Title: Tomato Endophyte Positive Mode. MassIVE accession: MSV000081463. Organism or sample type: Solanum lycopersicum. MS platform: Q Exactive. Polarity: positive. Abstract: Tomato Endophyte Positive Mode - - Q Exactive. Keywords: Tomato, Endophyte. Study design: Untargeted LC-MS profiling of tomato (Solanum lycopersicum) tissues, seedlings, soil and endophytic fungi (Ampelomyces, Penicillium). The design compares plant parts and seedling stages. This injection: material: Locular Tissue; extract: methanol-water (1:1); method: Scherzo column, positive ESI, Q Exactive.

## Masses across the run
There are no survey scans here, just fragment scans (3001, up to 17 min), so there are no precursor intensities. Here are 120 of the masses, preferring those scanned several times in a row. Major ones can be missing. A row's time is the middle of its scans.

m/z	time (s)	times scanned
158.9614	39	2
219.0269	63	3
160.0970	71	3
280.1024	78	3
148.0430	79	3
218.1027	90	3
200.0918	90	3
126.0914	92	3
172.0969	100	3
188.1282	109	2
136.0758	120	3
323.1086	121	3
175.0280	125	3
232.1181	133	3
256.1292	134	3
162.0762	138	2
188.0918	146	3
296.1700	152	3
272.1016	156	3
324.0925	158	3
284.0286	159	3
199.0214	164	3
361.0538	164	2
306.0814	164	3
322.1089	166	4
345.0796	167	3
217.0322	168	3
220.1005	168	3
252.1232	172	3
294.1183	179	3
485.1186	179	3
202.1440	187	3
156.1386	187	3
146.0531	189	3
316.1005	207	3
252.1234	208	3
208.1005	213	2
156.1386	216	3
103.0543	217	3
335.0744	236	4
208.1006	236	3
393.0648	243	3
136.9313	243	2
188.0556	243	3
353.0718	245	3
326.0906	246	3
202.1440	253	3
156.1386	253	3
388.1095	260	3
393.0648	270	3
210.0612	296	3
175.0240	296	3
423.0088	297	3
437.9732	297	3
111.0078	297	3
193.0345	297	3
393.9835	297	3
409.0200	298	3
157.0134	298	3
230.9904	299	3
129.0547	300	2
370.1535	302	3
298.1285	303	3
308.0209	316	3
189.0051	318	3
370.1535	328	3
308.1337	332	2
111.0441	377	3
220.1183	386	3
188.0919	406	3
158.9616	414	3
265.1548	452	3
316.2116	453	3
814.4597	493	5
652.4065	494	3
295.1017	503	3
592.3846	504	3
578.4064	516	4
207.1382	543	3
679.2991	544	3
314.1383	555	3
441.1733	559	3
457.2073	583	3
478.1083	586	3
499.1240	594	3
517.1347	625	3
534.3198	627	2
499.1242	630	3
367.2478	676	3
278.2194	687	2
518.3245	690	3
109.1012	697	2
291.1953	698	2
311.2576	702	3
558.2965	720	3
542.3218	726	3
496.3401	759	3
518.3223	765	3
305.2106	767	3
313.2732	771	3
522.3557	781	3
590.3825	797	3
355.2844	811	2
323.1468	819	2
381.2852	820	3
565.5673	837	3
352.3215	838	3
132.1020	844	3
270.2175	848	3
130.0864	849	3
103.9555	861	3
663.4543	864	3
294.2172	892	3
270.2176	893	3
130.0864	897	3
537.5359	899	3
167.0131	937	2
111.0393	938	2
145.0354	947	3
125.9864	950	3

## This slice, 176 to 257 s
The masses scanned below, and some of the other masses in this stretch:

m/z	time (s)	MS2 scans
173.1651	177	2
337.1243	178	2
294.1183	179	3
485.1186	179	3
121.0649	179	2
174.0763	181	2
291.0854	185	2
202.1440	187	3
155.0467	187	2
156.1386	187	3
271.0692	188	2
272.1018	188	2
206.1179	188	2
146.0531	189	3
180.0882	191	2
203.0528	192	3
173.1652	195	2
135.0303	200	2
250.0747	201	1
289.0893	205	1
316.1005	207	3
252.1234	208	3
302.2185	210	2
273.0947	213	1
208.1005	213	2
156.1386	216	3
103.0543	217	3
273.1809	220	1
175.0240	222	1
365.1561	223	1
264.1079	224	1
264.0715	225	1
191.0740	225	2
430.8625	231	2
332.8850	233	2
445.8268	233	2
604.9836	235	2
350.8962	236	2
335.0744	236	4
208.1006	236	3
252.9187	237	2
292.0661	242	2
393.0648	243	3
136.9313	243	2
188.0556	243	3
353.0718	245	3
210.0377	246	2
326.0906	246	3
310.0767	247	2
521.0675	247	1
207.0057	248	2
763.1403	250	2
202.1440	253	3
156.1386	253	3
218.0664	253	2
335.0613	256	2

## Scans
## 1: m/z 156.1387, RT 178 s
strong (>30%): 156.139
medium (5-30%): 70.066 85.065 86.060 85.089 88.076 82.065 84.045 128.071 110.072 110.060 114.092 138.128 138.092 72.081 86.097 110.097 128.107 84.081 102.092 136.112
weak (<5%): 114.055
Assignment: Composition C9H18NO+; not identified further.
Peak formulas, by exact mass:
70.066 = C4H8N+ (loss of C5H10O)
72.081 = C4H10N+ (loss of C5H8O)
82.065 = C5H8N+ (loss of C4H10O)
84.045 = C4H6NO+ (loss of C5H12)
84.081 = C5H10N+ (loss of C4H8O)
85.065 = C5H9O+ (loss of C4H9N)
86.060 = C4H8NO+ (loss of C5H10)
86.097 = C5H12N+ (loss of C4H6O)
88.076 = C4H10NO+ (loss of C5H8)
102.092 = C5H12NO+ (loss of C4H6)
110.097 = C7H12N+ (loss of C2H6O)
114.092 = C6H12NO+ (loss of C3H6)
128.107 = C7H14NO+ (loss of C2H4)
138.128 = C9H16N+ (loss of H2O)
156.139 = precursor

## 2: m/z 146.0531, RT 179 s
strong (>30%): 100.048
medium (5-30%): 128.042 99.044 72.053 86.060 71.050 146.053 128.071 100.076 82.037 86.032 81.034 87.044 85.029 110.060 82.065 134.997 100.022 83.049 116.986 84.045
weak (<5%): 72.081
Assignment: Composition C6H9O4+; not identified further. The selected precursor is its M+1 isotope peak.

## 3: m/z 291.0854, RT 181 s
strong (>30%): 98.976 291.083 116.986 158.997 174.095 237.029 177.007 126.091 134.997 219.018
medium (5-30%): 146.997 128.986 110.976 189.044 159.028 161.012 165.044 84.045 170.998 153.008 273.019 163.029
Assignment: By mass alone: 126.091 C7H12NO+, 84.045 C4H6NO+. Formula: undetermined. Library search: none.

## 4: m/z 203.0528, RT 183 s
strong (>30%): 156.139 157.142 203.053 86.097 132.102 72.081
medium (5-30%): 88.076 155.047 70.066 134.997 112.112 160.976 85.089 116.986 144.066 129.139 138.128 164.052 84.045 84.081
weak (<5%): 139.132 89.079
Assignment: By mass alone: 84.045 C4H6NO+. Formula: undetermined. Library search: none.

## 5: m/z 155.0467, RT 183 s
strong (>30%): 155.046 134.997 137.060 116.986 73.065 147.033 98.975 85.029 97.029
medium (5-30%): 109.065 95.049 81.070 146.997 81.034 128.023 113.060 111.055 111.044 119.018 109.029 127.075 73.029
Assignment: By mass alone: 111.055 C5H7N2O+, 111.044 C6H7O2+, 109.029 C6H5O2+, 97.029 C5H5O2+, 85.029 C4H5O2+, 81.034 C5H5O+, 73.065 C4H9O+, 73.029 C3H5O2+. Formula: undetermined. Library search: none.

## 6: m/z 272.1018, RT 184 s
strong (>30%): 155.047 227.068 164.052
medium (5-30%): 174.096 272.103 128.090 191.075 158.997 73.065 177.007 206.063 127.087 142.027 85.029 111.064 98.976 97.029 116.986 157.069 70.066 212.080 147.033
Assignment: By mass alone: 127.087 C6H11N2O+, 97.029 C5H5O2+, 85.029 C4H5O2+, 73.065 C4H9O+, 70.066 C4H8N+. Formula: undetermined. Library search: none.

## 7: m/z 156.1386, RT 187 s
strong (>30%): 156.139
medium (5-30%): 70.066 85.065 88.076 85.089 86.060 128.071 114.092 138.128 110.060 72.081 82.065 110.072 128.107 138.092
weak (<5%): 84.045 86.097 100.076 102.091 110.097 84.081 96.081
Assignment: Composition C9H18NO+; not identified further.
Peak formulas, by exact mass:
70.066 = C4H8N+ (loss of C5H10O)
72.081 = C4H10N+ (loss of C5H8O)
82.065 = C5H8N+ (loss of C4H10O)
84.045 = C4H6NO+ (loss of C5H12)
84.081 = C5H10N+ (loss of C4H8O)
85.065 = C5H9O+ (loss of C4H9N)
86.060 = C4H8NO+ (loss of C5H10)
86.097 = C5H12N+ (loss of C4H6O)
88.076 = C4H10NO+ (loss of C5H8)
96.081 = C6H10N+ (loss of C3H8O)
100.076 = C5H10NO+ (loss of C4H8)
102.091 = C5H12NO+ (loss of C4H6)
110.097 = C7H12N+ (loss of C2H6O)
114.092 = C6H12NO+ (loss of C3H6)
128.107 = C7H14NO+ (loss of C2H4)
138.128 = C9H16N+ (loss of H2O)
156.139 = precursor

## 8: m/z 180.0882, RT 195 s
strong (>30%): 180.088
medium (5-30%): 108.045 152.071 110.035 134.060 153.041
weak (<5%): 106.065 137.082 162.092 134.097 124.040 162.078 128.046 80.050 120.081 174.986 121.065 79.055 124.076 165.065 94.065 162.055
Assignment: Tentatively CN(C)c1nc2nc[nH]c2c(=O)[nH]1 or a related isomer (C7H9N5O, [M+H]+).

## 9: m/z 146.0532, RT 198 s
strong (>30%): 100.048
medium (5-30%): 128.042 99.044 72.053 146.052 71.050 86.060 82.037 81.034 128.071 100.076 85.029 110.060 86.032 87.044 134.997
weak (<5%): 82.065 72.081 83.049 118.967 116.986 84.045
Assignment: Composition C6H9O4+; not identified further. The selected precursor is its M+1 isotope peak.

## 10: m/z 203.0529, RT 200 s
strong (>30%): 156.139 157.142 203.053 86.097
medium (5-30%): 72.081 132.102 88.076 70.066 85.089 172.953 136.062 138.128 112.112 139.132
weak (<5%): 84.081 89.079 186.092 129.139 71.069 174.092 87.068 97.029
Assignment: By mass alone: 136.062 C5H6N5+. Formula: undetermined. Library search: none.

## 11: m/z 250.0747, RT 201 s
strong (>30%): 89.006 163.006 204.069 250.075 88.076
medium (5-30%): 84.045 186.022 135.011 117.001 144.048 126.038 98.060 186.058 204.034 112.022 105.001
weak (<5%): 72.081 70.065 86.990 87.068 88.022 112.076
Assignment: Ion C9H16NO5S+, likely [M+H]+ of C9H15NO5S; structure open. Likely class: Carboxylic acids and derivatives.
Peak formulas, by exact mass:
70.065 = C4H8N+
72.081 = C4H10N+
84.045 = C4H6NO+
86.990 = C3H3OS+
88.076 = C4H10NO+
89.006 = C3H5OS+
98.060 = C5H8NO+
105.001 = C3H5O2S+
112.022 = C5H6NS+
117.001 = C4H5O2S+
126.038 = C6H8NS+
135.011 = C4H7O3S+
144.048 = C6H10NOS+
163.006 = C5H7O4S+ (loss of C4H9NO)
186.022 = C7H8NO3S+
186.058 = C8H12NO2S+ (loss of CH2O2 + H2O)
204.069 = C8H14NO3S+ (loss of CH2O2)
250.075 = precursor

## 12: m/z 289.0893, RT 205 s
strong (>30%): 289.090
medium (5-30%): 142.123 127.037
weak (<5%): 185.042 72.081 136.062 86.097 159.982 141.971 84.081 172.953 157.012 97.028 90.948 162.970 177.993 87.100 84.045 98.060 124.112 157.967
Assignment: Losses from the precursor: C6H10O5 to 127.037. By mass alone: 98.060 C5H8NO+, 97.028 C5H5O2+, 86.097 C5H12N+, 84.081 C5H10N+, 84.045 C4H6NO+, 72.081 C4H10N+. Often a marker: 86.097 (leucine or isoleucine immonium); isomers are possible. Formula: undetermined. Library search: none.

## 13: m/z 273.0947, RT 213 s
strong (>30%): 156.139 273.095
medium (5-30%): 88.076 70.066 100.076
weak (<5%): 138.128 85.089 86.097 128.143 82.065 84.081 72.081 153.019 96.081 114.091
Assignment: By mass alone: 100.076 C5H10NO+, 88.076 C4H10NO+, 70.066 C4H8N+. Formula: undetermined. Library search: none.

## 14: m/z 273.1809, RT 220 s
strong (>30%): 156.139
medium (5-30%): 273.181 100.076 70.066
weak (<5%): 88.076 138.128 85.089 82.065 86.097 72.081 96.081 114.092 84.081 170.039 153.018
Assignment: Ion C13H25N2O4+, likely [M+H]+ of C13H24N2O4; structure open. Likely class: Carboxylic acids and derivatives.
Peak formulas, by exact mass:
70.066 = C4H8N+
88.076 = C4H10NO+
100.076 = C5H10NO+
156.139 = C9H18NO+
273.181 = precursor

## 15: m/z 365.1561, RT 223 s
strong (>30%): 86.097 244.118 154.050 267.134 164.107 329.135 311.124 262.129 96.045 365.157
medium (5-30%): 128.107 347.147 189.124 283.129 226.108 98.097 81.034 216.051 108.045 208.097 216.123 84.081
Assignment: Ion C14H25N2O9+, likely [M+H]+ of C14H24N2O9; structure open. Likely class: Carboxylic acids and derivatives.
Structure candidates for C14H24N2O9 [M+H]+, most likely first:
CC(C)CC(NC(=O)C1OC(O)C(O)C(O)C1O)C(=O)NCC(=O)O (in silico): 15%
other: 85%
Peak formulas, by exact mass:
81.034 = C5H5O+
84.081 = C5H10N+
86.097 = C5H12N+
96.045 = C5H6NO+
98.097 = C6H12N+
108.045 = C6H6NO+
128.107 = C7H14NO+
154.050 = C7H8NO3+
164.107 = C10H14NO+
189.124 = C8H17N2O3+
208.097 = C11H14NO3+
216.051 = C8H10NO6+
216.123 = C10H18NO4+
226.108 = C11H16NO4+
244.118 = C11H18NO5+
262.129 = C11H20NO6+
267.134 = C13H19N2O4+
283.129 = C13H19N2O5+
311.124 = C14H19N2O6+ (loss of 3 H2O)
329.135 = C14H21N2O7+ (loss of 2 H2O)
347.147 = C14H23N2O8+ (loss of H2O)
365.157 = precursor

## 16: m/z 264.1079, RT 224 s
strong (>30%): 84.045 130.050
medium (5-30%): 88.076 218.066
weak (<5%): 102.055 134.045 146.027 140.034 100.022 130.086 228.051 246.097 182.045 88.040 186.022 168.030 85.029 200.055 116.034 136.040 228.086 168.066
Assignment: Ion C10H18NO7+, likely [M+H]+ of C10H17NO7; structure open.
Peak formulas, by exact mass:
84.045 = C4H6NO+
88.076 = C4H10NO+
130.050 = C5H8NO3+
218.066 = C8H12NO6+ (loss of C2H6O)

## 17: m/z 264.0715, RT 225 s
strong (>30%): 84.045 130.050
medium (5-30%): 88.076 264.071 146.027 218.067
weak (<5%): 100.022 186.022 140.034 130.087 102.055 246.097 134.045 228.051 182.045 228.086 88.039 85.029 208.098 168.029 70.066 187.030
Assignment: Ion C9H14NO8+, likely [M+H]+ of C9H13NO8; structure open. Likely class: Carboxylic acids and derivatives.
Peak formulas, by exact mass:
84.045 = C4H6NO+
88.076 = C4H10NO+
130.050 = C5H8NO3+
140.034 = C6H6NO3+
218.067 = C8H12NO6+ (loss of CH2O2)
264.071 = precursor

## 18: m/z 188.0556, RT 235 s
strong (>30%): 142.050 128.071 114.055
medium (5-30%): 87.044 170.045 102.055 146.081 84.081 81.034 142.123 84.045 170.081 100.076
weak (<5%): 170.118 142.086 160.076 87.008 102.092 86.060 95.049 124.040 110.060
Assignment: Composition C7H10NO5+; not identified further. Likely class: Carboxylic acids and derivatives.
Structure candidates for C7H9NO5 [M+H]+, most likely first:
Macpca, O=C(O)CC(=O)NC1(C(=O)O)CC1: 22%
other: 78%
Peak formulas, by exact mass:
81.034 = C5H5O+
84.045 = C4H6NO+
87.044 = C4H7O2+
100.076 = C5H10NO+ (loss of C2O4)
102.055 = C4H8NO2+ (loss of C3H2O3)
114.055 = C5H8NO2+ (loss of C2H2O3)
142.050 = C6H8NO3+ (loss of CH2O2)
170.045 = C7H8NO4+ (loss of H2O)

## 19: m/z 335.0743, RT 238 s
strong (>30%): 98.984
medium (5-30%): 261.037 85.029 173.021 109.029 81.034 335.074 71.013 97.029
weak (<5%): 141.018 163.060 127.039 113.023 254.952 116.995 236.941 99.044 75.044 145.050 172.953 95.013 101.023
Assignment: Ion C9H20O11P+, likely [M+H]+ of C9H19O11P; structure open. Likely class: Glycerophospholipids.
Structure candidates for C9H19O11P [M+H]+, most likely first:
Glycerylphosphoinositol, O=P(O)(OCC(O)CO)OC1C(O)C(O)C(O)C(O)C1O: 39%
O=P(O)(OCC(O)CO)OC1OC(CO)C(O)C(O)C1O: 4%
O=P(O)(OC(CO)CO)OC1C(O)C(O)C(O)C(O)C1O (in silico): 3%
other: 54%
Peak formulas, by exact mass:
71.013 = C3H3O2+
81.034 = C5H5O+
85.029 = C4H5O2+
97.029 = C5H5O2+
98.984 = H4O4P+
109.029 = C6H5O2+
127.039 = C6H7O3+
141.018 = C6H5O4+
163.060 = C6H11O5+
173.021 = C3H10O6P+
261.037 = C6H14O9P+ (loss of C3H6O2)
335.074 = precursor

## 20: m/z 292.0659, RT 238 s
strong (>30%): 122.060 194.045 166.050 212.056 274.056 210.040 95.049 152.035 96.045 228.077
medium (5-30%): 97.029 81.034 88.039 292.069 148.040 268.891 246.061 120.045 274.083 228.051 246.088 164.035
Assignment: Formula only (level 4): ion C10H14NO9+; adduct uncertain.
Peak formulas, by exact mass:
81.034 = C5H5O+
88.039 = C3H6NO2+
95.049 = C6H7O+
96.045 = C5H6NO+
97.029 = C5H5O2+
120.045 = C7H6NO+
122.060 = C7H8NO+
148.040 = C8H6NO2+
152.035 = C7H6NO3+
164.035 = C8H6NO3+
166.050 = C8H8NO3+
194.045 = C9H8NO4+
210.040 = C9H8NO5+
212.056 = C9H10NO5+ (loss of CH4O4)
228.051 = C9H10NO6+ (loss of CH2O2 + H2O)
246.061 = C9H12NO7+ (loss of CH2O2)
274.056 = C10H12NO8+ (loss of H2O)
292.069 = precursor

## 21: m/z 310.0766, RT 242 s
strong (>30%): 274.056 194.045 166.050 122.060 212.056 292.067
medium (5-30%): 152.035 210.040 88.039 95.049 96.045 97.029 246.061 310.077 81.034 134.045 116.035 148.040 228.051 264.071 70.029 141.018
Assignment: Tentative composition C10H16NO10+.
Peak formulas, by exact mass:
70.029 = C3H4NO+
81.034 = C5H5O+
88.039 = C3H6NO2+
95.049 = C6H7O+
96.045 = C5H6NO+
97.029 = C5H5O2+
116.035 = C4H6NO3+
122.060 = C7H8NO+
134.045 = C4H8NO4+
141.018 = C6H5O4+
148.040 = C8H6NO2+
152.035 = C7H6NO3+
166.050 = C8H8NO3+
194.045 = C9H8NO4+
210.040 = C9H8NO5+
212.056 = C9H10NO5+
228.051 = C9H10NO6+
246.061 = C9H12NO7+ (loss of CH2O2 + H2O)
264.071 = C9H14NO8+ (loss of CH2O2)
274.056 = C10H12NO8+ (loss of 2 H2O)
292.067 = C10H14NO9+ (loss of H2O)
310.077 = precursor

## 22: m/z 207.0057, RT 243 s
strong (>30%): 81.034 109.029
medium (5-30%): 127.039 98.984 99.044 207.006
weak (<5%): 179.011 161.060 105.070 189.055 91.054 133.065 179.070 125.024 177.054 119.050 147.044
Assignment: Composition C6H8O6P+; not identified further.
Peak formulas, by exact mass:
81.034 = C5H5O+
98.984 = H4O4P+
99.044 = C5H7O2+
109.029 = C6H5O2+ (loss of H3PO4)
127.039 = C6H7O3+ (loss of HPO3)
207.006 = precursor

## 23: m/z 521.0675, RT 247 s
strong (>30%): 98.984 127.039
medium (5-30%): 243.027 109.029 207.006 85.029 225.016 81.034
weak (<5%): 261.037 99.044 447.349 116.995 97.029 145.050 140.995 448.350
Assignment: Composition C12H27O18P2+; not identified further. Likely class: Organooxygen compounds.
Peak formulas, by exact mass:
81.034 = C5H5O+
85.029 = C4H5O2+
98.984 = H4O4P+
109.029 = C6H5O2+
127.039 = C6H7O3+
207.006 = C6H8O6P+
225.016 = C6H10O7P+
243.027 = C6H12O8P+
261.037 = C6H14O9P+

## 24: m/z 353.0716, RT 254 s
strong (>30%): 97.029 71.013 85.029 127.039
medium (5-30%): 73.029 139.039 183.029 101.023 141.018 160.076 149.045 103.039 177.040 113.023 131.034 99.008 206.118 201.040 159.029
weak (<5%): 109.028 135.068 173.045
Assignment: Composition C12H17O12+; not identified further.
Peak formulas, by exact mass:
71.013 = C3H3O2+
73.029 = C3H5O2+
85.029 = C4H5O2+
97.029 = C5H5O2+
99.008 = C4H3O3+
101.023 = C4H5O3+
103.039 = C4H7O3+
109.028 = C6H5O2+
113.023 = C5H5O3+
127.039 = C6H7O3+
131.034 = C5H7O4+
139.039 = C7H7O3+
141.018 = C6H5O4+
149.045 = C5H9O5+
159.029 = C6H7O5+
177.040 = C6H9O6+
183.029 = C8H7O5+
201.040 = C8H9O6+

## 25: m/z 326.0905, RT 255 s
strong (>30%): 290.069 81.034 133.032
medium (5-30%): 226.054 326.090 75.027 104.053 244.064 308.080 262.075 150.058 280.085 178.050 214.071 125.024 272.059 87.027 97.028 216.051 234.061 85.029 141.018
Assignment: Ion C11H20NO8S+, likely [M+H]+ of C11H19NO8S; structure open. Likely class: Carboxylic acids and derivatives.
Structure candidates for C11H19NO8S [M+H]+, most likely first:
CSCCC(NC(=O)C1OC(O)C(O)C(O)C1O)C(=O)O (in silico): 17%
other: 83%
Peak formulas, by exact mass:
75.027 = C3H7S+
81.034 = C5H5O+
85.029 = C4H5O2+
87.027 = C4H7S+
97.028 = C5H5O2+
104.053 = C4H10NS+
125.024 = C6H5O3+
133.032 = C5H9O2S+
141.018 = C6H5O4+
150.058 = C5H12NO2S+
178.050 = C9H8NO3+
214.071 = C9H12NO5+
216.051 = C8H10NO6+
226.054 = C10H12NO3S+
234.061 = C8H12NO7+ (loss of C3H8OS)
244.064 = C10H14NO4S+
262.075 = C10H16NO5S+ (loss of CH2O2 + H2O)
272.059 = C11H14NO5S+ (loss of 3 H2O)
280.085 = C10H18NO6S+ (loss of CH2O2)
290.069 = C11H16NO6S+ (loss of 2 H2O)
308.080 = C11H18NO7S+ (loss of H2O)
326.090 = precursor

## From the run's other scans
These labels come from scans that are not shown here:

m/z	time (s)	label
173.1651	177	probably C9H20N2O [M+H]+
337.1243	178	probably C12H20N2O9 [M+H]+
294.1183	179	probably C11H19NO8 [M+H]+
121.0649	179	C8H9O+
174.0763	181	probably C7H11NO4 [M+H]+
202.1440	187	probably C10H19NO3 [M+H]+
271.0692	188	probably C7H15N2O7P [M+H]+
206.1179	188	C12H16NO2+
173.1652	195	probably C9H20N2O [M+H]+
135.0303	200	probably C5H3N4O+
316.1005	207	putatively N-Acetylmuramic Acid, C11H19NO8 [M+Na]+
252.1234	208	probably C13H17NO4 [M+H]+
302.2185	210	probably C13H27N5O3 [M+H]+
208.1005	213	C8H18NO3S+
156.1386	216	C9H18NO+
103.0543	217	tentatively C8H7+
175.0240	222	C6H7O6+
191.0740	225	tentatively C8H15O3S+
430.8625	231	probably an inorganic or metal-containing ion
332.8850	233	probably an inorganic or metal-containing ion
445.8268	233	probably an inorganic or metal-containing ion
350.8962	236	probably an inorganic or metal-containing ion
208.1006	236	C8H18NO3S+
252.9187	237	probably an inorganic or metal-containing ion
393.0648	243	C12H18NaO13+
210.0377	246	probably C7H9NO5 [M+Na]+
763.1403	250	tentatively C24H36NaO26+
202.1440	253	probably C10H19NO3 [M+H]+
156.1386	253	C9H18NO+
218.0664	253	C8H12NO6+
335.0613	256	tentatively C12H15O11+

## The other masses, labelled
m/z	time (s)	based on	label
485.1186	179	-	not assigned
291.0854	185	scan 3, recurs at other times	not assigned (perhaps background, or a peak's tail)
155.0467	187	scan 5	not assigned
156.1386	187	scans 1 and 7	C9H18NO+
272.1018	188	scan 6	not assigned
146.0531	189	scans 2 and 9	perhaps an isotope peak of C6H9O4+
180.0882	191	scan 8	tentatively CN(C)c1nc2nc[nH]c2c(=O)[nH]1 or an isomer, C7H9N5O [M+H]+
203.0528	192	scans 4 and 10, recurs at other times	not assigned (perhaps background, or a peak's tail)
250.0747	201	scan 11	probably C9H15NO5S [M+H]+
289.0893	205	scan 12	not assigned
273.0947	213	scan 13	not assigned
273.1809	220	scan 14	probably C13H24N2O4 [M+H]+
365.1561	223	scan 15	probably C14H24N2O9 [M+H]+
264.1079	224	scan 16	probably C10H17NO7 [M+H]+
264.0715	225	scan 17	probably C9H13NO8 [M+H]+
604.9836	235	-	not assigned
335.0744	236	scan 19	probably C9H19O11P [M+H]+
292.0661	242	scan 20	C10H14NO9+
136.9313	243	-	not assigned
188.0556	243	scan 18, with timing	probably [M+H]+ of the molecule that gives 210.0377 (C7H9NO5)
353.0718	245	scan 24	C12H17O12+
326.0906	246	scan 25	probably C11H19NO8S [M+H]+
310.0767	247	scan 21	tentatively C10H16NO10+
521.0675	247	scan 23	C12H27O18P2+
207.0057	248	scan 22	C6H8O6P+

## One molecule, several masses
- At 246 s, 2 masses probably come from one molecule, C7H9NO5: 210.0377 [M+Na]+ and 188.0556 [M+H]+.